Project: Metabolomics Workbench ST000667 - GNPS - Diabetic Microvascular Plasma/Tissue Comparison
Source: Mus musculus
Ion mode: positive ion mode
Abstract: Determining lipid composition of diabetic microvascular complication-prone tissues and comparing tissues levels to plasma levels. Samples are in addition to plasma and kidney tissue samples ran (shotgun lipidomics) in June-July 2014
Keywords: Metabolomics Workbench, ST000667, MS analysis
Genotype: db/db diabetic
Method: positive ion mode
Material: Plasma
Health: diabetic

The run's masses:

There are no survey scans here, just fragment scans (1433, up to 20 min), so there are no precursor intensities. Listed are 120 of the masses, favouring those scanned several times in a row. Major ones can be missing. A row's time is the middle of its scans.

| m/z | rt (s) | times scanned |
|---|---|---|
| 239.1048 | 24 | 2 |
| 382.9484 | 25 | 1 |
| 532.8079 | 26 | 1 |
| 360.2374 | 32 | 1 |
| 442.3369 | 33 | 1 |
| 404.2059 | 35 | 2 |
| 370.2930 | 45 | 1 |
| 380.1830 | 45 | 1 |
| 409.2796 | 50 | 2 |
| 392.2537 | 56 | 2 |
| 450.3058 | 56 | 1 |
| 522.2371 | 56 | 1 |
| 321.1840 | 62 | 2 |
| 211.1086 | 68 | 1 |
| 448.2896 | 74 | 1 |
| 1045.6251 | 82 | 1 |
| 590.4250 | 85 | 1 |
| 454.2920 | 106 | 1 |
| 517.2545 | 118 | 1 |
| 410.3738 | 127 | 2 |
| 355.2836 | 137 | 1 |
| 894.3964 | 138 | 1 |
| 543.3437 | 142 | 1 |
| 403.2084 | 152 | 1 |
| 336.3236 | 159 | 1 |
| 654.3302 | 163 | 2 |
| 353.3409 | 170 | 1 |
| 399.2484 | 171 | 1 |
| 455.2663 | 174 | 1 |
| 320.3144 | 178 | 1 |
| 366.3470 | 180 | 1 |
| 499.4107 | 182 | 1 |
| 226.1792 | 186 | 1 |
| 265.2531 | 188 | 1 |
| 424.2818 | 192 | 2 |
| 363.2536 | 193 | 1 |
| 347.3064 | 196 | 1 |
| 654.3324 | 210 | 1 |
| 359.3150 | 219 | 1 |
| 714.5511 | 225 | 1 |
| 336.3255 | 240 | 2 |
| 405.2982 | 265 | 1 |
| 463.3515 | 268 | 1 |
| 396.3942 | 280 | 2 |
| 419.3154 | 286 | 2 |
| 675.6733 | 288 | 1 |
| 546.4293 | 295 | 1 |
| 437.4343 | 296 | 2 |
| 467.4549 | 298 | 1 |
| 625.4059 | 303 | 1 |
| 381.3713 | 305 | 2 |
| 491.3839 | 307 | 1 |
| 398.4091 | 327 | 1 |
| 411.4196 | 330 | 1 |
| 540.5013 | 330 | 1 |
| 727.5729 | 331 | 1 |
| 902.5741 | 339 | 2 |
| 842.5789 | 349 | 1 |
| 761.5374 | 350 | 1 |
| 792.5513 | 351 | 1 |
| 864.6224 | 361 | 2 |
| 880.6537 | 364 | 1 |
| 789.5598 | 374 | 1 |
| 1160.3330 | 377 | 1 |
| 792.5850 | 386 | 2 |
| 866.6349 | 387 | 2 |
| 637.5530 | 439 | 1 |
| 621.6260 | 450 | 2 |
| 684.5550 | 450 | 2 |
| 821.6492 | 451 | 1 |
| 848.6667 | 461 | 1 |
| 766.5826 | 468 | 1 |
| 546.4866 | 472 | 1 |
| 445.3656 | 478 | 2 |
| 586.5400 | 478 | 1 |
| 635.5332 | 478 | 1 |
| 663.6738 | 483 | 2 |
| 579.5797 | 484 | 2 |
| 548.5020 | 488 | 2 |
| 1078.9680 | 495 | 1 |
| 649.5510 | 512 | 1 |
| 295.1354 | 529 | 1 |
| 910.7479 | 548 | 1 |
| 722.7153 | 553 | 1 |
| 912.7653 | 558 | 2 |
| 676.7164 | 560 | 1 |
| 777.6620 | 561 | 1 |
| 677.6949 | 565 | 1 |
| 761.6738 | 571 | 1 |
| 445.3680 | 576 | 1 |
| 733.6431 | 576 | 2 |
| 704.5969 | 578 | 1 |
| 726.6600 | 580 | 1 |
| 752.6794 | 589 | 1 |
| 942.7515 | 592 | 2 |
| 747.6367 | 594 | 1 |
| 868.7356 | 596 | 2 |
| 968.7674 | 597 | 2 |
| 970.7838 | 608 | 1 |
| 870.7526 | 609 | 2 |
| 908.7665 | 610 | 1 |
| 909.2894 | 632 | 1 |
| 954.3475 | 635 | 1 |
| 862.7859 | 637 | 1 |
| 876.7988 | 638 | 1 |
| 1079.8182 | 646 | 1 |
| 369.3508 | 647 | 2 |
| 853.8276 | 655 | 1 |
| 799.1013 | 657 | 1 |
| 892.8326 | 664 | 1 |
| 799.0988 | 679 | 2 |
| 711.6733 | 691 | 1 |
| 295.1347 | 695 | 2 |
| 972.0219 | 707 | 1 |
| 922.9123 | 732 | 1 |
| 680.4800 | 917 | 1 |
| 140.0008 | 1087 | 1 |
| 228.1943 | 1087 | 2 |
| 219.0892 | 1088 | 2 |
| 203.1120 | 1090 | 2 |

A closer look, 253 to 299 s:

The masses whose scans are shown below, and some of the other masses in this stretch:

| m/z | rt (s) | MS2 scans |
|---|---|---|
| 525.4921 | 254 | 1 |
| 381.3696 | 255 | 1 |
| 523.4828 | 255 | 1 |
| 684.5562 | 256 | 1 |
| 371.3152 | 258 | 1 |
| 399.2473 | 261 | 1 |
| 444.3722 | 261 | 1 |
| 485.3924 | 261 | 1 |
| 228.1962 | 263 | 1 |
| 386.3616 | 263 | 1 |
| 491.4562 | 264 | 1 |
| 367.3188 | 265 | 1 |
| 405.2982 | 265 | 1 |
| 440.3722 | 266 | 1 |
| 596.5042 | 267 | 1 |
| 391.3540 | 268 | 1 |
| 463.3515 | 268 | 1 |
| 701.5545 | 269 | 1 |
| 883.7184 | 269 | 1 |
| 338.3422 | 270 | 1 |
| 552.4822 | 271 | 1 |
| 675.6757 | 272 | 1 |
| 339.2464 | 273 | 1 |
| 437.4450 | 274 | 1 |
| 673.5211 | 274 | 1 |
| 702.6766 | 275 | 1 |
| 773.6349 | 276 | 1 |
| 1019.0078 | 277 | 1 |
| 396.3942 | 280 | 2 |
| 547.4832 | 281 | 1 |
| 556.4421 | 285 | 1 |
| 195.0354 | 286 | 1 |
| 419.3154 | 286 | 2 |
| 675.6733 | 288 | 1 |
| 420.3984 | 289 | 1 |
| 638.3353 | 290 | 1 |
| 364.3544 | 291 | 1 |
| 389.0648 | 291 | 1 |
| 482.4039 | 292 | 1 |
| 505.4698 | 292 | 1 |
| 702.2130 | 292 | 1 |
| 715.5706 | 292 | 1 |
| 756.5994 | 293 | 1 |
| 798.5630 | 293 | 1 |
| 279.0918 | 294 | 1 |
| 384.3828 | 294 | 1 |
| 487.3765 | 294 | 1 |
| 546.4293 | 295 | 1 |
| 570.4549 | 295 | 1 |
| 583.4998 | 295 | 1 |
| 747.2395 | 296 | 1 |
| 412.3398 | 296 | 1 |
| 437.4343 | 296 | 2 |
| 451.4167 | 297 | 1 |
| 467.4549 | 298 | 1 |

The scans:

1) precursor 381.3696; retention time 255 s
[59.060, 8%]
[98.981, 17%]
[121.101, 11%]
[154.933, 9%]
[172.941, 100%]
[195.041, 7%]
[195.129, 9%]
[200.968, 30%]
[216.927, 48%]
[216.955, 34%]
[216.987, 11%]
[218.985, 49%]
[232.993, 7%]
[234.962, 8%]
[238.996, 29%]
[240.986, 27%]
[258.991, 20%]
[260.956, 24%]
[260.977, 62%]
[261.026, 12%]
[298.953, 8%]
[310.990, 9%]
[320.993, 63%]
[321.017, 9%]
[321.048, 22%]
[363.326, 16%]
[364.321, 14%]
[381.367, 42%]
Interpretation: Small ions: 121.101 C9H13+, 59.060 C2H7N2+.

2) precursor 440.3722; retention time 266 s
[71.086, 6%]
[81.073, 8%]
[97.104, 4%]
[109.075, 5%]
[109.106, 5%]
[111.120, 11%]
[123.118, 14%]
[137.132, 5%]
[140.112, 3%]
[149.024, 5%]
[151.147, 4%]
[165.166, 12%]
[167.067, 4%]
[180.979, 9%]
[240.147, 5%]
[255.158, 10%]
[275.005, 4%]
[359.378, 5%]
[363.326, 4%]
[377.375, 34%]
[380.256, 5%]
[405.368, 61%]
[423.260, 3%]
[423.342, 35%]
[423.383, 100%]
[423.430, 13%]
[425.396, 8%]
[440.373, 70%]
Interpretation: Small ions: 137.132 C10H17+, 109.075 C6H9N2+, 71.086 C5H11+.

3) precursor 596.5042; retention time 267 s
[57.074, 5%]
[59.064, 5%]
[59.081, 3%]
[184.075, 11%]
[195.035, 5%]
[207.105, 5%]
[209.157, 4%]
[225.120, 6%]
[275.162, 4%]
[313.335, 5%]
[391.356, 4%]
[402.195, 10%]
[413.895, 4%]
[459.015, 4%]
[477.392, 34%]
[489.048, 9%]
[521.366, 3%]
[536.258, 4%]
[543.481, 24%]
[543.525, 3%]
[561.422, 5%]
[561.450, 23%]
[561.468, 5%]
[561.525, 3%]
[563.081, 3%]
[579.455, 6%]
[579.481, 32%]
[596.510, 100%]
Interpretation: Mass differences fit NH3 to 579.481, H2O + NH3 to 561.468.

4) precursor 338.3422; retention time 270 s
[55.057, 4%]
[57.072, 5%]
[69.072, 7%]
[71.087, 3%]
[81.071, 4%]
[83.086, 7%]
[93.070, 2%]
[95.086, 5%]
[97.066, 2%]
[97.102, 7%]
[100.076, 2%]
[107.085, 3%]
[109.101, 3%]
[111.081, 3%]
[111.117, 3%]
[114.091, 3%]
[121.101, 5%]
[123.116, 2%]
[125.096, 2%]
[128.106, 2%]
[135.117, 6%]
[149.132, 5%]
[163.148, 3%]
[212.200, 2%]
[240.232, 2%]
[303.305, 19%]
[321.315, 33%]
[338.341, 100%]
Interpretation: [M+H]+ of FA 22:1 amide, C22H43NO; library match, given at the level the spectrum supports. The chain is known only by its carbons and double bonds.
Fragment ions: 338.341 = C22H44NO+ (precursor); 321.315 = C22H41O+ loss of NH3; 303.305 = C22H39+ loss of H2O + NH3; 240.232 = C15H30NO+ loss of C7H14; 212.200 = C13H26NO+; 163.148 = C12H19+; 149.132 = C11H17+; 135.117 = C10H15+; 128.106 = C7H14NO+; 125.096 = C8H13O+; 123.116 = C9H15+; 121.101 = C9H13+; 114.091 = C6H12NO+; 111.117 = C8H15+; 111.081 = C7H11O+; 109.101 = C8H13+; 107.085 = C8H11+; 100.076 = C5H10NO+; 97.102 = C7H13+; 97.066 = C6H9O+; 95.086 = C7H11+; 93.070 = C7H9+; 83.086 = C6H11+; 81.071 = C6H9+

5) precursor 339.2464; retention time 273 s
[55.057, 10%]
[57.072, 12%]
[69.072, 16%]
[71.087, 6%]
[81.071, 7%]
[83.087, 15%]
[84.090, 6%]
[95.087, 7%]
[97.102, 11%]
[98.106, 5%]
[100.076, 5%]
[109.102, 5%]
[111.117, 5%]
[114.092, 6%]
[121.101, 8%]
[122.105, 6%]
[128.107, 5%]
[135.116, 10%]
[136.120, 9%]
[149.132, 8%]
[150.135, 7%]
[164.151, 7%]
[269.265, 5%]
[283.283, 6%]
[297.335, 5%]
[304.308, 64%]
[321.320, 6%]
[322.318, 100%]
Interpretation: Small ions: 149.132 C11H17+, 135.116 C10H15+, 121.101 C9H13+, 114.092 C6H12NO+, 111.117 C8H15+, 109.102 C8H13+, 97.102 C7H13+, 83.087 C6H11+.

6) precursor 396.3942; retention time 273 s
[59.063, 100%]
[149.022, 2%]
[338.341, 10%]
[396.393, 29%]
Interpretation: Ion formula probably C24H50N3O+. Another ion of the same compound would help confirm this. Some main peaks are unassigned, so the spectrum may be mixed.

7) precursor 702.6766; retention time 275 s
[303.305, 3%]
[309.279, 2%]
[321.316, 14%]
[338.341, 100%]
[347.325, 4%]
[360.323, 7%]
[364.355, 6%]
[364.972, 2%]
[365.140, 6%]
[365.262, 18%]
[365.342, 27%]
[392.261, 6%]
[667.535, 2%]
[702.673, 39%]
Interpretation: Candidate ion formulas, none certain: C46H88NO3+ 0.54. Assuming C46H88NO3+: peaks explained: 365.342 C24H45O2+, 338.341 C22H44NO+, 321.316 C22H41O+.

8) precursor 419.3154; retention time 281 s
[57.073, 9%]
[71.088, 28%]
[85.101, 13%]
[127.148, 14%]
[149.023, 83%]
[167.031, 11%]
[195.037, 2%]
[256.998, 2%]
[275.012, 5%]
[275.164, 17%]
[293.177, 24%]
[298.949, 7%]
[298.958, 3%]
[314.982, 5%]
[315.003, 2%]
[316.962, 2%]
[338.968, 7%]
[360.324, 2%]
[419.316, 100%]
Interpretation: Ion C26H43O4+, likely [M+H]+ of C26H42O4; structure open. A better scan would help confirm this. (p = 0.83).
Structure candidates for C26H42O4 [M+H]+, most likely first: 0.10 Diisononyl phthalate, CC(C)CCCCCCOC(=O)c1ccccc1C(=O)OCCCCCCC(C)C; 0.10 Bis(3,5,5-trimethylhexyl) phthalate, CC(CCOC(=O)c1ccccc1C(=O)OCCC(C)CC(C)(C)C)CC(C)(C)C; 0.06 Dinonyl phthalate, CCCCCCCCCOC(=O)c1ccccc1C(=O)OCCCCCCCCC; 0.74 not listed
Fragment ions: 419.316 = C26H43O4+ (precursor); 275.164 = C17H23O3+; 149.023 = C8H5O3+; 127.148 = C9H19+; 85.101 = C6H13+

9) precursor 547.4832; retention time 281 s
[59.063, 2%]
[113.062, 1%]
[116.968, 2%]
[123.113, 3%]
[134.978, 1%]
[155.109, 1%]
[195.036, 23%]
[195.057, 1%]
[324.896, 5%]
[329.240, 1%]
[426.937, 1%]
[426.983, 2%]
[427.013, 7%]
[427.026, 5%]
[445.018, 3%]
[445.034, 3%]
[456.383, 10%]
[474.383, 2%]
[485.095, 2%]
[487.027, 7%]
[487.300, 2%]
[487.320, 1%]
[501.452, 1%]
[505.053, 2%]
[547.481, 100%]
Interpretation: Ion formula probably C32H68O4P+.

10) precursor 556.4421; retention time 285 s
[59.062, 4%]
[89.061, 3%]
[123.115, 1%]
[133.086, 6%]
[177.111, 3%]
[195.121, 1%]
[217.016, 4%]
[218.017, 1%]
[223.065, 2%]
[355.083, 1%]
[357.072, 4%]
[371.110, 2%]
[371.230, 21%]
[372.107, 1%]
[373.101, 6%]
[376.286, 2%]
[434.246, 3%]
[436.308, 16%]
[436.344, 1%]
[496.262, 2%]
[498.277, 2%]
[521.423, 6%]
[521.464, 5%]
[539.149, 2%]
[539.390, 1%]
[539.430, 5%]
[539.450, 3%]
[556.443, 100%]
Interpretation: Ion C28H62NO9+, likely [M+NH4]+ of C28H58O9; structure open.

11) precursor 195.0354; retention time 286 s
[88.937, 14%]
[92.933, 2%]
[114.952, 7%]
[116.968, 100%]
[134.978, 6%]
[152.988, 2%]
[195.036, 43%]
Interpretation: Reads as inorganic or metal-containing ion. (p = 0.80)

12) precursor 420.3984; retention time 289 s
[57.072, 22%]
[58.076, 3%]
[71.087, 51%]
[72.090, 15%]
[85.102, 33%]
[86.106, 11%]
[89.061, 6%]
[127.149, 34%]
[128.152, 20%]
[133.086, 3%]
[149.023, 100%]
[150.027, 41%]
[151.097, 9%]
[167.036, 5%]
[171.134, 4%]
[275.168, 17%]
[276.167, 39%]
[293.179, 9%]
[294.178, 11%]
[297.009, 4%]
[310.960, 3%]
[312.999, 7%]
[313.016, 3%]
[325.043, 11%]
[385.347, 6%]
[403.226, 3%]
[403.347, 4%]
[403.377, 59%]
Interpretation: Small ions: 127.149 C9H19+, 85.102 C6H13+.

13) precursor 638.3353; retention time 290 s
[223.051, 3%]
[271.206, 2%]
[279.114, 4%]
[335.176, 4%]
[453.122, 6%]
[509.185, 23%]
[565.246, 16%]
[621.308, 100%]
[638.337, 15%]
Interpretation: Ion formula probably C33H54NO7P2+. (p = 0.59).
Structure candidates for C33H50O7P2 [M+NH4]+, most likely first: 0.39 CC(C)(C)c1ccc(OP2OCC3(CO2)COP(=O)(Oc2ccc(C(C)(C)C)cc2C(C)(C)C)OC3)c(C(C)(C)C)c1; 0.61 not listed
Fragment ions: 638.337 = C33H54NO7P2+ (precursor); 621.308 = C33H51O7P2+ loss of NH3; 565.246 = C29H43O7P2+ loss of C4H11N; 509.185 = C25H35O7P2+; 453.122 = C21H27O7P2+

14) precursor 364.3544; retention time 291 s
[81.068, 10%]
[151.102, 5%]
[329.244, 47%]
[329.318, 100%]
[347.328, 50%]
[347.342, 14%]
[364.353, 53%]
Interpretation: Mass differences fit NH3 to 347.328, H2O + NH3 to 329.318.

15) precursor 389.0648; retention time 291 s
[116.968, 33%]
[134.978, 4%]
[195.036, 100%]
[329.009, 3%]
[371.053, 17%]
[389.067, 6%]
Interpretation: Possibly a dimer of the ion at 195.036.

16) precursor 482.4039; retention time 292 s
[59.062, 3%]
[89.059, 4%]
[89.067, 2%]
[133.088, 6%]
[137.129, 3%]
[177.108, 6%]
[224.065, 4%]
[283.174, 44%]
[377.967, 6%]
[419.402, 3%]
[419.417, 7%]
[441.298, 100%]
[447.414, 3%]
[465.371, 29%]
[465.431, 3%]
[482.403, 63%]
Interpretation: Ion formula probably C25H56NO7+. The call may need more than this one scan.

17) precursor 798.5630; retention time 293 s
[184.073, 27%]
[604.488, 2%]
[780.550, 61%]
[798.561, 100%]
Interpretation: Ion C44H81NO9P+, likely [M+H]+ of C44H80NO9P; structure open. (p = 0.89).
Fragment ions: 798.561 = C44H81NO9P+ (precursor); 780.550 = C44H79NO8P+ loss of H2O; 184.073 = C5H15NO4P+

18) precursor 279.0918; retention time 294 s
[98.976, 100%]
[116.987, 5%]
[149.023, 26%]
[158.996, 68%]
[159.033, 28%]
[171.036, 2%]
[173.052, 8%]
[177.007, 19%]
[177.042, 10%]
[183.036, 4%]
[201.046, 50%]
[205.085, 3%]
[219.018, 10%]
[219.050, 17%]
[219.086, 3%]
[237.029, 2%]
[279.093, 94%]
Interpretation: Ion formula C18H16OP+; adduct and structure open. Some main peaks are unassigned, so the spectrum may be mixed.

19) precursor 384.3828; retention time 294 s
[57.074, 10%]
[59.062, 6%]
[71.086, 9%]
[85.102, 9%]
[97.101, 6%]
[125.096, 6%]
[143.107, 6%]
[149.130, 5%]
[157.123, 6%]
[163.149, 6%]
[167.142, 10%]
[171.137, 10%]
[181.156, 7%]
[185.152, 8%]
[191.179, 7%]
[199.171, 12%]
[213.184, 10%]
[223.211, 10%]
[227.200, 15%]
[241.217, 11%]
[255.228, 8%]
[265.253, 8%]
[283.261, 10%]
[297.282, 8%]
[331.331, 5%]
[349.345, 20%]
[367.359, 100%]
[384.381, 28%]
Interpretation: Mass differences fit NH3 to 367.359, H2O + NH3 to 349.345. Candidate ion formulas, none certain: C24H50NO2+ 0.90. The first would be C24H49NO2 as [M+H]+. Assuming C24H50NO2+: peaks explained: 367.359 C24H47O2+, 349.345 C24H45O+, 241.217 C15H29O2+, 227.200 C14H27O2+, 213.184 C13H25O2+, 191.179 C14H23+, 163.149 C12H19+, 157.123 C9H17O2+, 143.107 C8H15O2+, 125.096 C8H13O+, 97.101 C7H13+, 85.102 C6H13+, 71.086 C5H11+.

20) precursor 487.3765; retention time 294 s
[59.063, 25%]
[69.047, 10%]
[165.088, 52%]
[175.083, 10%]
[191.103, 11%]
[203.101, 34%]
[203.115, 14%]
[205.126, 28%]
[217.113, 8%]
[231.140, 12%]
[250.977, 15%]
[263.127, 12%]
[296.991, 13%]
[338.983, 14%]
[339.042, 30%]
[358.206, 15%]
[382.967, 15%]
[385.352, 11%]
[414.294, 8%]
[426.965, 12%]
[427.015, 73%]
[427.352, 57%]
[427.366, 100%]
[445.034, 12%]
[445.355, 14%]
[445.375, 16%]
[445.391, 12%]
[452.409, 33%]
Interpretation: Ion formula probably C31H51O4+.

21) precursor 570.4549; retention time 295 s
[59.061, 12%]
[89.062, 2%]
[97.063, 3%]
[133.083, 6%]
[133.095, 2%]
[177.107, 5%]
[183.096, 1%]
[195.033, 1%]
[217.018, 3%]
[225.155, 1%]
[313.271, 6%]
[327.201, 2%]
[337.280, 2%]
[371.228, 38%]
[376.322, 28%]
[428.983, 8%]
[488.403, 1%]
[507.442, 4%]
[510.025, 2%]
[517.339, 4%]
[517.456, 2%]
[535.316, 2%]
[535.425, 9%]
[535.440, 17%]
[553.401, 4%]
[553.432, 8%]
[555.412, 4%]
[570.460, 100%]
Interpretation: Mass differences fit NH3 to 553.432. Small ions: 59.061 C2H7N2+.

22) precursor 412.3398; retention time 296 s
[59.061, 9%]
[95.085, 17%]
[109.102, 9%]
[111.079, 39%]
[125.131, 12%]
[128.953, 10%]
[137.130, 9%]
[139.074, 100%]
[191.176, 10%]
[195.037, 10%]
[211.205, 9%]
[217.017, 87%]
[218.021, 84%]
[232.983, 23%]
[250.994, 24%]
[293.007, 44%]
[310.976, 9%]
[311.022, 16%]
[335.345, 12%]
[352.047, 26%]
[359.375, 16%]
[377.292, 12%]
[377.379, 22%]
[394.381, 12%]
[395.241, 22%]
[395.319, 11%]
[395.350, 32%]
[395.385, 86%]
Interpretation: Small ions: 109.102 C8H13+, 95.085 C7H11+, 59.061 C2H7N2+.

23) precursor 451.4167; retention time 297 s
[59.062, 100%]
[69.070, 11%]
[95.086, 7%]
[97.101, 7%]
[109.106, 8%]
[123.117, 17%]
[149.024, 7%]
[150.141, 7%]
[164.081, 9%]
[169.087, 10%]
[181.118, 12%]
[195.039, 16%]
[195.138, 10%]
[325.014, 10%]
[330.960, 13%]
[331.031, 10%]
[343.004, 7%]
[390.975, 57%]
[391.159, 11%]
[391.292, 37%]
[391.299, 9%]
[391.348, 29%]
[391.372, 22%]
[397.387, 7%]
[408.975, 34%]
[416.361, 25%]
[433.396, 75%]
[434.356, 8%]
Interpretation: Small ions: 169.087 C9H13O3+, 123.117 C9H15+, 97.101 C7H13+, 95.086 C7H11+, 69.070 C5H9+.

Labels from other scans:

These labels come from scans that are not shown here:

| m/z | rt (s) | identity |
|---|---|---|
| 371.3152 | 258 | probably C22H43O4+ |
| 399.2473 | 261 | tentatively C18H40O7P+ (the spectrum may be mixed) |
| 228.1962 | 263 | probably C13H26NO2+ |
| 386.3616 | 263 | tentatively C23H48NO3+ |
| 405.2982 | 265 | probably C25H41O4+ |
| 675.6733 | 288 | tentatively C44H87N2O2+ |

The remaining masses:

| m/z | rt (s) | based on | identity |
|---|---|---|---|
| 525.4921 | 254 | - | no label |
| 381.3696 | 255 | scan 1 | no label |
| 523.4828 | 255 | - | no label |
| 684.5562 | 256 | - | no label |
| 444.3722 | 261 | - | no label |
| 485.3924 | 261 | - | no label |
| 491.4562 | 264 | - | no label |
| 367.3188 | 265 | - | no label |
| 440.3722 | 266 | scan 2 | no label |
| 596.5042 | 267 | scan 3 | no label |
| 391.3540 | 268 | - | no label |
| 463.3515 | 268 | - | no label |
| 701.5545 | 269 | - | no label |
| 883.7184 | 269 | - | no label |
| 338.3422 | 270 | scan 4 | putatively FA 22:1 amide, C22H43NO [M+H]+, usually a lab contaminant |
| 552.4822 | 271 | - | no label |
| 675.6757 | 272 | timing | probably [2M+H]+ of the molecule that gives 338.3422 (putatively FA 22:1 amide), usually a lab contaminant |
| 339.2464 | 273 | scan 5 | no label |
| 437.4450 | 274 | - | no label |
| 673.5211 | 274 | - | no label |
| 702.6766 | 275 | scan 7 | no label |
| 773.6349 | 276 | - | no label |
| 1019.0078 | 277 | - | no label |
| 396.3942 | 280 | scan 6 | tentatively C24H50N3O+ (the spectrum may be mixed) |
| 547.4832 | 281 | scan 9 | tentatively C32H68O4P+ |
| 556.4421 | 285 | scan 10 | probably C28H58O9 [M+NH4]+ |
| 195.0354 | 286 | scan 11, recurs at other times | probably an inorganic or metal-containing ion (perhaps background, or a peak's tail) |
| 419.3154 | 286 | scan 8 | probably C26H42O4 [M+H]+ |
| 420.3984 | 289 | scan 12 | no label |
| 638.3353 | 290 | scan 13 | tentatively C33H54NO7P2+ |
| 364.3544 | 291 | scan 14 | no label |
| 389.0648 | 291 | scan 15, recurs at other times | no label (perhaps background, or a peak's tail) |
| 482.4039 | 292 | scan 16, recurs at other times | tentatively C25H56NO7+ (perhaps background, or a peak's tail) |
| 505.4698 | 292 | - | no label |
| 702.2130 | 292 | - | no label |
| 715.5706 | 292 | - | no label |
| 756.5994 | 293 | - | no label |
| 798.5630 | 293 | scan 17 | probably C44H80NO9P [M+H]+ |
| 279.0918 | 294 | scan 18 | probably C18H16OP+ (the spectrum may be mixed) |
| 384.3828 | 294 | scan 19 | no label |
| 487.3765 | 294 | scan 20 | tentatively C31H51O4+ |
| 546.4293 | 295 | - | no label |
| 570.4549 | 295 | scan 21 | no label |
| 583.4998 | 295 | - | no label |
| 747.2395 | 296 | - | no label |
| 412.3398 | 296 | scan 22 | no label |
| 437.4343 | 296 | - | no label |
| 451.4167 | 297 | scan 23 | no label |
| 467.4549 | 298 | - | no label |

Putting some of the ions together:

- At 270 s, 2 masses probably come from one molecule, putatively FA 22:1 amide (C22H43NO), usually a lab contaminant: 338.3422 [M+H]+ and 675.6757 [2M+H]+.